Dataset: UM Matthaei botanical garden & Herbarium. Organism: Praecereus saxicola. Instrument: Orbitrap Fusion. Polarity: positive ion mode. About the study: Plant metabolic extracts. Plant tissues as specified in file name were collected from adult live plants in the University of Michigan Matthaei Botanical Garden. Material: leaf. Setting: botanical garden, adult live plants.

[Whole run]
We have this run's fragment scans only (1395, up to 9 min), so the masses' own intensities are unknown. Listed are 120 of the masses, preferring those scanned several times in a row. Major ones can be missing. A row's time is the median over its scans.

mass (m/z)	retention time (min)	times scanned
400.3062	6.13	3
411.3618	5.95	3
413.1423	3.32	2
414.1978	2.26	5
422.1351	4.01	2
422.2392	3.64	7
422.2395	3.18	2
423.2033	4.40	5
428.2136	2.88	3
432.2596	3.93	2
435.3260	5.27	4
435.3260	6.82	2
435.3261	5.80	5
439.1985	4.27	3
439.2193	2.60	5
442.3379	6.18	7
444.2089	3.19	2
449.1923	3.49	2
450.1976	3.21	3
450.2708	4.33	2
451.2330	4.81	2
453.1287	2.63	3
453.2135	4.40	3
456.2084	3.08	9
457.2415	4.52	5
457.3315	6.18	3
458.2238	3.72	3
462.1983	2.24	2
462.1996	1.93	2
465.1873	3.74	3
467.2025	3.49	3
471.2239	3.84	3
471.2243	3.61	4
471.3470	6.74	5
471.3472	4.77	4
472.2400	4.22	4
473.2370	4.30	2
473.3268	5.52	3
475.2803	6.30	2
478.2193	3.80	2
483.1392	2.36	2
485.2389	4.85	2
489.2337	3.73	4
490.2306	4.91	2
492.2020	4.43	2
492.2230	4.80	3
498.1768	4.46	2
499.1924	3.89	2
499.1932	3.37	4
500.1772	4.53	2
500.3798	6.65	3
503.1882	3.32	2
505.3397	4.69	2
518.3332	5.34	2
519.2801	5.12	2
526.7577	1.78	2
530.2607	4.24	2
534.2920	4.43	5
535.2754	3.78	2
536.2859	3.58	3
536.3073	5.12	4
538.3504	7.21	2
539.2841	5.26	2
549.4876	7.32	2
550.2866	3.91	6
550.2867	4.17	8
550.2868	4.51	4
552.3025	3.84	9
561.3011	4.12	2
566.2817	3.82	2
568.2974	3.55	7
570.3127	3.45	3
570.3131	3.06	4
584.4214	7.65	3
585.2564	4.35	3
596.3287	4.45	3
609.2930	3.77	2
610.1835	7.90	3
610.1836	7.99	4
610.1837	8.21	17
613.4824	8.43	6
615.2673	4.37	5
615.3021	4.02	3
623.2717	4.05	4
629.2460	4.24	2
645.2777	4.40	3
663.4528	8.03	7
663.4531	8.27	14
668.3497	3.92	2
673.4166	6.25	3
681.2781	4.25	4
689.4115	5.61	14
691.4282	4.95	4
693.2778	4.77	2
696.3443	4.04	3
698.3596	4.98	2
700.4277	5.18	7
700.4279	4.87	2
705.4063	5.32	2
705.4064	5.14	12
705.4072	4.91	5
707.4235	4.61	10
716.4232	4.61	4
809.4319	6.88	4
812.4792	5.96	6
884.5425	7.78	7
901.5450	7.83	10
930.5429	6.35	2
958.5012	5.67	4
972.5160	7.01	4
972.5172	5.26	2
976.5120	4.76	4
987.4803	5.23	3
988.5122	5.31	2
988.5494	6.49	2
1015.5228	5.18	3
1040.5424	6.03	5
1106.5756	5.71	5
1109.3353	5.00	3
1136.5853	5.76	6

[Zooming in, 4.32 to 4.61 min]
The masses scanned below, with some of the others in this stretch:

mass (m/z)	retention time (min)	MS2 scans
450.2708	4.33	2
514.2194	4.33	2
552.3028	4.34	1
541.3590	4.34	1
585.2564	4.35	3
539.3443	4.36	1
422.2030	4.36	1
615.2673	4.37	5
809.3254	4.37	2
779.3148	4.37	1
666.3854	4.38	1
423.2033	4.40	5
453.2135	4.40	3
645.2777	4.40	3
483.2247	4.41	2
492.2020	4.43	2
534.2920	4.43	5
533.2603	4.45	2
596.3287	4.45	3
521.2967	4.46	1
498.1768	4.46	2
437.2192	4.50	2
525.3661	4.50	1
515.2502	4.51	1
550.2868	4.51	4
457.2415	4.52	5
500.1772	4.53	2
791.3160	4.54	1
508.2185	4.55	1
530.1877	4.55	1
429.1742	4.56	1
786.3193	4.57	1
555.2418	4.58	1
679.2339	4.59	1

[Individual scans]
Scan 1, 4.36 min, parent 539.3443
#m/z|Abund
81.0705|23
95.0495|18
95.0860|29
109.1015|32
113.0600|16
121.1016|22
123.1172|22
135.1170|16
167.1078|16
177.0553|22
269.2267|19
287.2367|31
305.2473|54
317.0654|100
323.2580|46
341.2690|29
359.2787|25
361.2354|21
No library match. Formula: undetermined. Low-mass fragments fit 135.1170 C10H15+, 123.1172 C9H15+, 121.1016 C9H13+, 113.0600 C6H9O2+, 109.1015 C8H13+, 95.0495 C6H7O+.

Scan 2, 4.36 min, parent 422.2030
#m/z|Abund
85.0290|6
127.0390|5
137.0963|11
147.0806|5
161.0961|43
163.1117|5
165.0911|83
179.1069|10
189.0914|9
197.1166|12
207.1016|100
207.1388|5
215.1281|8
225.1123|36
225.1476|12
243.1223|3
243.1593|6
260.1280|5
C18H32NO10+; most likely C18H28O10 as [M+NH4]+. No structure assigned. Estimated probability 0.96.
Peak assignments: m/z 260.1280 C15H18NO3+; m/z 243.1593 C13H23O4+; m/z 225.1476 C13H21O3+; m/z 225.1123 C12H17O4+; m/z 215.1281 C11H19O4+; m/z 207.1388 C13H19O2+; m/z 207.1016 C12H15O3+; m/z 197.1166 C11H17O3+; m/z 189.0914 C12H13O2+; m/z 179.1069 C11H15O2+; m/z 165.0911 C10H13O2+; m/z 163.1117 C11H15O+; m/z 161.0961 C11H13O+; m/z 147.0806 C10H11O+; m/z 137.0963 C9H13O+; m/z 127.0390 C6H7O3+; m/z 85.0290 C4H5O2+
Ranked candidates for C18H28O10 [M+NH4]+: CC(=CC=CCC(C)C(O)CC(=O)O)C(=O)OC1OC(CO)C(O)C(O)C1O, p=0.06; CC(=CC=CCC(C)C(CC(=O)O)OC1OC(CO)C(O)C(O)C1O)C(=O)O, p=0.04; something else, p=0.90

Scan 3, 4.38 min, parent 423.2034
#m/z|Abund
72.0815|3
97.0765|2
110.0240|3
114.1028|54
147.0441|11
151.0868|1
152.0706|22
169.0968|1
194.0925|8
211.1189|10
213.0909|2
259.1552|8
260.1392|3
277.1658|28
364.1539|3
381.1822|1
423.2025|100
Tentative composition C23H27N4O4+. Estimated probability 0.51.
Peak assignments: m/z 423.2025 C23H27N4O4+ precursor; m/z 364.1539 C22H22NO4+ loss of CH5N3; m/z 277.1658 C14H21N4O2+; m/z 260.1392 C14H18N3O2+; m/z 259.1552 C14H19N4O+; m/z 211.1189 C9H15N4O2+; m/z 194.0925 C9H12N3O2+; m/z 152.0706 C8H10NO2+; m/z 147.0441 C9H7O2+; m/z 114.1028 C5H12N3+; m/z 110.0240 C5H4NO2+; m/z 72.0815 C4H10N+

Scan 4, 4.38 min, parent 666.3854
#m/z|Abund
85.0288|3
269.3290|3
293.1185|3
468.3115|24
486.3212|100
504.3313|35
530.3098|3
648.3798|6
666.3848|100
Tentative composition C35H56NO11+. Estimated probability 0.51.
Peak assignments: m/z 666.3848 C35H56NO11+ precursor; m/z 504.3313 C29H46NO6+; m/z 486.3212 C29H44NO5+; m/z 468.3115 C29H42NO4+

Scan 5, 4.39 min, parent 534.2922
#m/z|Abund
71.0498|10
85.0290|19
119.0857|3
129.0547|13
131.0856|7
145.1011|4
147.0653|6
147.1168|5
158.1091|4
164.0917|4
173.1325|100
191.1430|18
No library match. Tentative formulas, best first: C25H44NO11+ 0.08. Low-mass fragments fit 173.1325 C13H17+, 147.0653 C6H11O4+, 131.0856 C10H11+, 129.0547 C6H9O3+.

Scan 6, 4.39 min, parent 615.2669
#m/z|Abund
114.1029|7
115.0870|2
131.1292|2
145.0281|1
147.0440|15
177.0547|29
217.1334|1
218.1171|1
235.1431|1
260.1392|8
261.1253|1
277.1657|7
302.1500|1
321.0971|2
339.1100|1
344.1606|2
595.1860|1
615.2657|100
C30H39N4O10+; most likely C30H38N4O10 as [M+H]+. No structure assigned. Estimated probability 0.89.
Peak assignments: m/z 615.2657 C30H39N4O10+ precursor; m/z 344.1606 C18H22N3O4+; m/z 321.0971 C16H17O7+; m/z 302.1500 C16H20N3O3+; m/z 277.1657 C14H21N4O2+; m/z 260.1392 C14H18N3O2+; m/z 218.1171 C13H16NO2+; m/z 217.1334 C13H17N2O+; m/z 177.0547 C10H9O3+; m/z 147.0440 C9H7O2+; m/z 131.1292 C5H15N4+; m/z 115.0870 C5H11N2O+; m/z 114.1029 C5H12N3+
Ranked candidates for C30H38N4O10 [M+H]+: COc1cc(C=CC(=O)OCC2OC(Oc3ccc(C=CC(=O)NCCCCNC(=N)N)cc3)C(O)C(O)C2O)ccc1O (in silico), p=0.20; something else, p=0.80

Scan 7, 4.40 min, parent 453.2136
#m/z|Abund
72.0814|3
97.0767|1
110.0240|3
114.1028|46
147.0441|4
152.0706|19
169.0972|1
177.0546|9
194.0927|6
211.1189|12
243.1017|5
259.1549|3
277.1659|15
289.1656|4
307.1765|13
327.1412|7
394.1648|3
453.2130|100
Tentative composition C24H29N4O5+. This ion alone may not settle the call. Estimated probability 0.59.
Peak assignments: m/z 453.2130 C24H29N4O5+ precursor; m/z 394.1648 C23H24NO5+ loss of CH5N3; m/z 307.1765 C15H23N4O3+; m/z 289.1656 C15H21N4O2+; m/z 277.1659 C14H21N4O2+; m/z 243.1017 C15H15O3+; m/z 211.1189 C9H15N4O2+; m/z 194.0927 C9H12N3O2+; m/z 177.0546 C10H9O3+; m/z 152.0706 C8H10NO2+; m/z 147.0441 C9H7O2+; m/z 114.1028 C5H12N3+; m/z 110.0240 C5H4NO2+; m/z 72.0814 C4H10N+

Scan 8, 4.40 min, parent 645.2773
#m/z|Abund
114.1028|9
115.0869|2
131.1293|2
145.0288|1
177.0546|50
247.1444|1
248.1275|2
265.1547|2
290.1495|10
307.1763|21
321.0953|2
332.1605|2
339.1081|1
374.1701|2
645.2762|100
C31H41N4O11+; most likely C31H40N4O11 as [M+H]+. No structure assigned. Estimated probability 0.87. Likely class: Cinnamic acids and derivatives. This scan alone may not settle the call.
Peak assignments: m/z 645.2762 C31H41N4O11+ precursor; m/z 307.1763 C15H23N4O3+; m/z 290.1495 C15H20N3O3+; m/z 265.1547 C14H21N2O3+; m/z 177.0546 C10H9O3+; m/z 115.0869 C5H11N2O+; m/z 114.1028 C5H12N3+
Ranked candidates for C31H40N4O11 [M+H]+: COc1cc(C=CC(=O)OCC2OC(Oc3ccc(C=CC(=O)NCCCCNC(=N)N)cc3)C(O)C(O)C2O)cc(OC)c1O (in silico), p=0.13; something else, p=0.87

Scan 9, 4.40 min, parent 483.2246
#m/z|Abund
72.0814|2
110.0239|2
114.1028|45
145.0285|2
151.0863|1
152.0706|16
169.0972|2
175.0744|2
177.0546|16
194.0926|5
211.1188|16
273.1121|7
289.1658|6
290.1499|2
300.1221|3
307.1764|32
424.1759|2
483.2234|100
C25H31N4O6+; most likely C25H30N4O6 as [M+H]+. No structure assigned. This scan alone may not settle the call. Estimated probability 0.70.
Peak assignments: m/z 483.2234 C25H31N4O6+ precursor; m/z 424.1759 C24H26NO6+ loss of CH5N3; m/z 307.1764 C15H23N4O3+; m/z 290.1499 C15H20N3O3+; m/z 289.1658 C15H21N4O2+; m/z 273.1121 C16H17O4+; m/z 211.1188 C9H15N4O2+; m/z 194.0926 C9H12N3O2+; m/z 177.0546 C10H9O3+; m/z 169.0972 C8H13N2O2+; m/z 152.0706 C8H10NO2+; m/z 114.1028 C5H12N3+; m/z 110.0239 C5H4NO2+; m/z 72.0814 C4H10N+

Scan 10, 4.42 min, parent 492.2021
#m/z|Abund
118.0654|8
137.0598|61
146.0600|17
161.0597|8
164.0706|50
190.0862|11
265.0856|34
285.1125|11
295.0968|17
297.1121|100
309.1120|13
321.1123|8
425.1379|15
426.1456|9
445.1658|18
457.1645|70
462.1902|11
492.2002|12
Tentative composition C28H30NO7+. Estimated probability 0.51.
Peak assignments: m/z 492.2002 C28H30NO7+ precursor; m/z 462.1902 C27H28NO6+ loss of CH2O; m/z 457.1645 C28H25O6+ loss of H2O + NH3; m/z 445.1658 C27H25O6+ loss of CH5NO; m/z 425.1379 C27H21O5+; m/z 321.1123 C20H17O4+; m/z 309.1120 C19H17O4+; m/z 297.1121 C18H17O4+; m/z 295.0968 C18H15O4+; m/z 285.1125 C17H17O4+; m/z 265.0856 C17H13O3+; m/z 190.0862 C11H12NO2+; m/z 164.0706 C9H10NO2+; m/z 161.0597 C10H9O2+; m/z 146.0600 C9H8NO+; m/z 137.0598 C8H9O2+; m/z 118.0654 C8H8N+

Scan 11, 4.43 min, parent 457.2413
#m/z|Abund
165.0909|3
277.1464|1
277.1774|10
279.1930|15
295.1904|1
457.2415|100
Tentative composition C21H38NaO9+. This scan alone may not settle the call. Estimated probability 0.74.
Peak assignments: m/z 457.2415 C21H38NaO9+ precursor; m/z 295.1904 C17H27O4+; m/z 279.1930 C15H28NaO3+; m/z 277.1774 C15H26NaO3+; m/z 165.0909 C10H13O2+

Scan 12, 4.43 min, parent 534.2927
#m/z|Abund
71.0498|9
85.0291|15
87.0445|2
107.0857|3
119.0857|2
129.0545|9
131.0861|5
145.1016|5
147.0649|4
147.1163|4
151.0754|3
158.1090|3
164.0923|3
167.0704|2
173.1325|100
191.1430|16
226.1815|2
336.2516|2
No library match. Formula: undetermined. Low-mass fragments fit 173.1325 C13H17+, 129.0545 C6H9O3+.

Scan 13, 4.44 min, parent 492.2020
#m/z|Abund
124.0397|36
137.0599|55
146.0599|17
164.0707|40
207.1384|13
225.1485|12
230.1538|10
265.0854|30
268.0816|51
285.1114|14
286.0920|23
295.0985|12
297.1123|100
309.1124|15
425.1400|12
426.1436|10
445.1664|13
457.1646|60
Tentative composition C28H30NO7+. Estimated probability 0.51.
Peak assignments: m/z 457.1646 C28H25O6+ loss of H2O + NH3; m/z 309.1124 C19H17O4+; m/z 297.1123 C18H17O4+; m/z 295.0985 C21H13NO+•; m/z 286.0920 C12H16NO7+; m/z 285.1114 C17H17O4+; m/z 268.0816 C12H14NO6+; m/z 265.0854 C17H13O3+; m/z 230.1538 C15H20NO+; m/z 225.1485 C13H21O3+; m/z 207.1384 C13H19O2+; m/z 164.0707 C9H10NO2+; m/z 146.0599 C9H8NO+; m/z 137.0599 C8H9O2+; m/z 124.0397 C6H6NO2+

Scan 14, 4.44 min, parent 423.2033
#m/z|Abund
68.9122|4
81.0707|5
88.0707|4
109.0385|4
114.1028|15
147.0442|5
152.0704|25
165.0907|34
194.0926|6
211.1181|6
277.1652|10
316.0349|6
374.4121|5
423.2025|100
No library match. Formula: undetermined. Low-mass fragments fit 152.0704 C8H10NO2+, 114.1028 C5H12N3+.

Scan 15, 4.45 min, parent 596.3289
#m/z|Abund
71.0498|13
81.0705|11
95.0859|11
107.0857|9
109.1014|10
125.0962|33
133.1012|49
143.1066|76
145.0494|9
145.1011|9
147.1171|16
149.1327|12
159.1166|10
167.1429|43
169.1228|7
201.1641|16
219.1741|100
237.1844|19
C27H50NO13+; most likely C27H46O13 as [M+NH4]+. No structure assigned. Estimated probability 0.99.
Peak assignments: m/z 237.1844 C15H25O2+; m/z 219.1741 C15H23O+; m/z 201.1641 C15H21+; m/z 169.1228 C10H17O2+; m/z 167.1429 C11H19O+; m/z 159.1166 C12H15+; m/z 149.1327 C11H17+; m/z 147.1171 C11H15+; m/z 145.1011 C11H13+; m/z 145.0494 C6H9O4+; m/z 143.1066 C8H15O2+; m/z 133.1012 C10H13+; m/z 125.0962 C8H13O+; m/z 109.1014 C8H13+; m/z 107.0857 C8H11+; m/z 95.0859 C7H11+; m/z 81.0705 C6H9+; m/z 71.0498 C4H7O+

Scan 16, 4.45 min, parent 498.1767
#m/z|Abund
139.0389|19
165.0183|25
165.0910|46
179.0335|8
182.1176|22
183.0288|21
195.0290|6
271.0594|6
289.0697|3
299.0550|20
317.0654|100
C26H28NO9+; most likely C26H27NO9 as [M+H]+. No structure assigned. This scan alone may not settle the call. Estimated probability 0.82.
Peak assignments: m/z 317.0654 C16H13O7+; m/z 299.0550 C16H11O6+; m/z 271.0594 C15H11O5+; m/z 195.0290 C9H7O5+; m/z 183.0288 C8H7O5+; m/z 182.1176 C10H16NO2+; m/z 179.0335 C9H7O4+; m/z 165.0910 C10H13O2+; m/z 165.0183 C8H5O4+; m/z 139.0389 C7H7O3+

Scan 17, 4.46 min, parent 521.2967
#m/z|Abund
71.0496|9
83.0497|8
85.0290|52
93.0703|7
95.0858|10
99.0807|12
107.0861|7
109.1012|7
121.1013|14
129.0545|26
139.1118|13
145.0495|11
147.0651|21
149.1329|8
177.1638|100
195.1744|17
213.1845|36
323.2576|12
C25H45O11+; most likely C25H44O11 as [M+H]+. No structure assigned. Estimated probability 0.71.
Peak assignments: m/z 323.2576 C20H35O3+; m/z 213.1845 C13H25O2+; m/z 195.1744 C13H23O+; m/z 177.1638 C13H21+; m/z 149.1329 C11H17+; m/z 147.0651 C6H11O4+; m/z 145.0495 C6H9O4+; m/z 139.1118 C9H15O+; m/z 129.0545 C6H9O3+; m/z 121.1013 C9H13+; m/z 109.1012 C8H13+; m/z 107.0861 C8H11+; m/z 99.0807 C6H11O+; m/z 95.0858 C7H11+; m/z 93.0703 C7H9+; m/z 85.0290 C4H5O2+; m/z 83.0497 C5H7O+; m/z 71.0496 C4H7O+

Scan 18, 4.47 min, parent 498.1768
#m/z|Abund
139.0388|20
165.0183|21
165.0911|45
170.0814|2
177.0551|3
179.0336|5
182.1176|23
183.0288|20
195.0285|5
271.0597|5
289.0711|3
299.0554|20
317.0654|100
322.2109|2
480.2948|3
C26H28NO9+; most likely C26H27NO9 as [M+H]+. No structure assigned. This scan alone may not settle the call. Estimated probability 0.77.
Peak assignments: m/z 317.0654 C16H13O7+; m/z 299.0554 C16H11O6+; m/z 271.0597 C15H11O5+; m/z 195.0285 C9H7O5+; m/z 183.0288 C8H7O5+; m/z 182.1176 C10H16NO2+; m/z 179.0336 C9H7O4+; m/z 165.0911 C10H13O2+; m/z 165.0183 C8H5O4+; m/z 139.0388 C7H7O3+

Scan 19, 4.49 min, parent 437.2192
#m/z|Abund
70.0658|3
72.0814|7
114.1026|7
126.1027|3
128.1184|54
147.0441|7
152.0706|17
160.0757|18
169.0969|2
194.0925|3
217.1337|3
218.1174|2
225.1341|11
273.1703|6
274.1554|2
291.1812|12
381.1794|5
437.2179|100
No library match. Formula: undetermined. Low-mass fragments fit 152.0706 C8H10NO2+, 128.1184 C6H14N3+, 126.1027 C6H12N3+, 114.1026 C5H12N3+.

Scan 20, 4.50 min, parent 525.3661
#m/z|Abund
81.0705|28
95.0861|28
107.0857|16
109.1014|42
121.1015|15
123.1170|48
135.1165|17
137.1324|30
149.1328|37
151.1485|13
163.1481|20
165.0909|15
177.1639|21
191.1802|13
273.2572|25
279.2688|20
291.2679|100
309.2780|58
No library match. Tentative formulas, best first: C25H54N2O7P+ 0.37. Low-mass fragments fit 165.0909 C10H13O2+, 163.1481 C12H19+, 151.1485 C11H19+, 149.1328 C11H17+, 137.1324 C10H17+, 135.1165 C10H15+, 123.1170 C9H15+, 121.1015 C9H13+, 109.1014 C8H13+, 107.0857 C8H11+.

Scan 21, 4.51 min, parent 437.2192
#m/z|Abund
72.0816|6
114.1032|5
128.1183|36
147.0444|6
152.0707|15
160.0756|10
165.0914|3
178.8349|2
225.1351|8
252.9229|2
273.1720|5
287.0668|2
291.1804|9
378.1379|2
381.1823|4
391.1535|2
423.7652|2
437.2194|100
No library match. Formula: undetermined. Low-mass fragments fit 165.0914 C10H13O2+, 152.0707 C8H10NO2+, 128.1183 C6H14N3+.

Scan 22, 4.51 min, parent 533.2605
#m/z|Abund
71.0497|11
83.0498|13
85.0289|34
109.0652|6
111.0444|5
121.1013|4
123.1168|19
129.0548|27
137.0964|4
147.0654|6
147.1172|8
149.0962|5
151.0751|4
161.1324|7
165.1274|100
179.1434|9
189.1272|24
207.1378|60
Tentative composition C25H41O12+. This scan alone may not settle the call. Estimated probability 0.76.
Peak assignments: m/z 207.1378 C13H19O2+; m/z 189.1272 C13H17O+; m/z 179.1434 C12H19O+; m/z 165.1274 C11H17O+; m/z 161.1324 C12H17+; m/z 151.0751 C9H11O2+; m/z 149.0962 C10H13O+; m/z 147.1172 C11H15+; m/z 147.0654 C6H11O4+; m/z 137.0964 C9H13O+; m/z 129.0548 C6H9O3+; m/z 123.1168 C9H15+; m/z 121.1013 C9H13+; m/z 111.0444 C6H7O2+; m/z 109.0652 C7H9O+; m/z 85.0289 C4H5O2+; m/z 83.0498 C5H7O+; m/z 71.0497 C4H7O+

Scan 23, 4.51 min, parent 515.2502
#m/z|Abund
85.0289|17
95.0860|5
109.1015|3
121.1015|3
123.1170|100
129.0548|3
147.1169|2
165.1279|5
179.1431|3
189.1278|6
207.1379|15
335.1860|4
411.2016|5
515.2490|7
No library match. Tentative formulas, best first: C26H35N4O7+ 0.13. Low-mass fragments fit 123.1170 C9H15+.

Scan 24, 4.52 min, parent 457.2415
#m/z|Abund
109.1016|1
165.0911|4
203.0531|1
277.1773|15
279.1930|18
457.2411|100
Tentative composition C21H38NaO9+. This scan alone may not settle the call. Estimated probability 0.74.
Peak assignments: m/z 457.2411 C21H38NaO9+ precursor; m/z 279.1930 C15H28NaO3+; m/z 277.1773 C15H26NaO3+; m/z 165.0911 C10H13O2+

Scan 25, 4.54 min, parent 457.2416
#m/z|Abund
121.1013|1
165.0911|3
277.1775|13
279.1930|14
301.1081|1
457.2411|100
Tentative composition C21H38NaO9+. This scan alone may not settle the call. Estimated probability 0.75.
Peak assignments: m/z 457.2411 C21H38NaO9+ precursor; m/z 279.1930 C15H28NaO3+; m/z 277.1775 C15H26NaO3+; m/z 165.0911 C10H13O2+

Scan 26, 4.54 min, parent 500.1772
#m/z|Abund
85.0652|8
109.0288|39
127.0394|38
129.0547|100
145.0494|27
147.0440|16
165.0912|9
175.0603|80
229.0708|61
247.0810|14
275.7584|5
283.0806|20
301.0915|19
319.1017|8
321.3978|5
Tentative composition C22H30NO12+. Estimated probability 0.89. Likely class: Organooxygen compounds. This scan alone may not settle the call.
Peak assignments: m/z 319.1017 C13H19O9+; m/z 301.0915 C13H17O8+; m/z 283.0806 C13H15O7+; m/z 247.0810 C10H15O7+; m/z 229.0708 C10H13O6+; m/z 175.0603 C7H11O5+; m/z 165.0912 C10H13O2+; m/z 147.0440 C9H7O2+; m/z 145.0494 C6H9O4+; m/z 129.0547 C6H9O3+; m/z 127.0394 C6H7O3+; m/z 109.0288 C6H5O2+; m/z 85.0652 C5H9O+

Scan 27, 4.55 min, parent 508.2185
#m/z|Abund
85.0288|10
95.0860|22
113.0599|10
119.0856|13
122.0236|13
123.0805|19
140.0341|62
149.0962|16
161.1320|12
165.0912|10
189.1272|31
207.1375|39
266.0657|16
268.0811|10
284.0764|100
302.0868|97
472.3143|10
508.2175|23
Tentative composition C25H34NO10+. This scan alone may not settle the call. Estimated probability 0.75.
Peak assignments: m/z 508.2175 C25H34NO10+ precursor; m/z 302.0868 C12H16NO8+; m/z 284.0764 C12H14NO7+; m/z 268.0811 C12H14NO6+; m/z 266.0657 C12H12NO6+; m/z 207.1375 C13H19O2+; m/z 189.1272 C13H17O+; m/z 165.0912 C10H13O2+; m/z 161.1320 C12H17+; m/z 149.0962 C10H13O+; m/z 123.0805 C8H11O+; m/z 119.0856 C9H11+; m/z 113.0599 C6H9O2+; m/z 95.0860 C7H11+; m/z 85.0288 C4H5O2+

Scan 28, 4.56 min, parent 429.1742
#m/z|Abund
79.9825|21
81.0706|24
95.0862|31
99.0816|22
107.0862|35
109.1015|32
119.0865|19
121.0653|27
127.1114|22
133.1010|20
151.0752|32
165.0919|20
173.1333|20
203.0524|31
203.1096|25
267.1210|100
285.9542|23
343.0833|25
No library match. Formula: undetermined. Losses from the precursor: C6H10O5 to 267.1210. Low-mass fragments fit 133.1010 C10H13+, 127.1114 C8H15O+, 109.1015 C8H13+.

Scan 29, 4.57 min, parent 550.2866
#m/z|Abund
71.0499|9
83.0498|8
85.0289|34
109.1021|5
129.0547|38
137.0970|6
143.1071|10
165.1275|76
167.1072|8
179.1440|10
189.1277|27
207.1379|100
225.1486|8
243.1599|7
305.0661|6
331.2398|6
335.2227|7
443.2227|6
C25H44NO12+; most likely C25H40O12 as [M+NH4]+. No structure assigned. Estimated probability 0.87.
Peak assignments: m/z 335.2227 C20H31O4+; m/z 243.1599 C13H23O4+; m/z 225.1486 C13H21O3+; m/z 207.1379 C13H19O2+; m/z 189.1277 C13H17O+; m/z 179.1440 C12H19O+; m/z 167.1072 C10H15O2+; m/z 165.1275 C11H17O+; m/z 143.1071 C8H15O2+; m/z 137.0970 C9H13O+; m/z 129.0547 C6H9O3+; m/z 109.1021 C8H13+; m/z 85.0289 C4H5O2+; m/z 83.0498 C5H7O+; m/z 71.0499 C4H7O+

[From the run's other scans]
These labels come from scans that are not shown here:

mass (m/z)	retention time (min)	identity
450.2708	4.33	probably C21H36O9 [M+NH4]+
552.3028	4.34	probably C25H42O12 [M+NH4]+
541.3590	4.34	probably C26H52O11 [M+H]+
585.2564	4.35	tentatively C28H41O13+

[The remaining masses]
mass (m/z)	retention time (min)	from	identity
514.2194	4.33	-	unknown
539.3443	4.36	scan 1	unknown
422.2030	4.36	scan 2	probably C18H28O10 [M+NH4]+
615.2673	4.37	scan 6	probably C30H38N4O10 [M+H]+
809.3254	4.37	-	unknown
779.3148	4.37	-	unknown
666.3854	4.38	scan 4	tentatively C35H56NO11+
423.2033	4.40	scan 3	tentatively C23H27N4O4+
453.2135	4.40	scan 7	tentatively C24H29N4O5+
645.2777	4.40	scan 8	probably C31H40N4O11 [M+H]+
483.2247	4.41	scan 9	probably C25H30N4O6 [M+H]+
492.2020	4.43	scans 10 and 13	tentatively C28H30NO7+
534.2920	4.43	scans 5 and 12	unknown
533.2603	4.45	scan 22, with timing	probably [M+H]+ of the molecule that gives 550.2868 (C25H40O12)
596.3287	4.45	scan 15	probably C27H46O13 [M+NH4]+
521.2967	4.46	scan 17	probably C25H44O11 [M+H]+
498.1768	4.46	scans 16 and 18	probably C26H27NO9 [M+H]+
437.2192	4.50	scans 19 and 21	unknown
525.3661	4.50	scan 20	unknown
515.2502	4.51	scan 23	unknown
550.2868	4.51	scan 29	probably C25H40O12 [M+NH4]+
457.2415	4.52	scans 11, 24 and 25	tentatively C21H38NaO9+
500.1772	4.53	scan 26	tentatively C22H30NO12+
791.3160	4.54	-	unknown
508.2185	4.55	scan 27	tentatively C25H34NO10+
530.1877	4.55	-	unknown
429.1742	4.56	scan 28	unknown
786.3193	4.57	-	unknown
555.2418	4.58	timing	probably [M+Na]+ of the molecule that gives 550.2868 (C25H40O12)
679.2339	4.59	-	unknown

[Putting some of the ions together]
- At 4.51 min, 3 masses probably come from one molecule, C25H40O12: 550.2868 [M+NH4]+, 533.2603 [M+H]+ and 555.2418 [M+Na]+.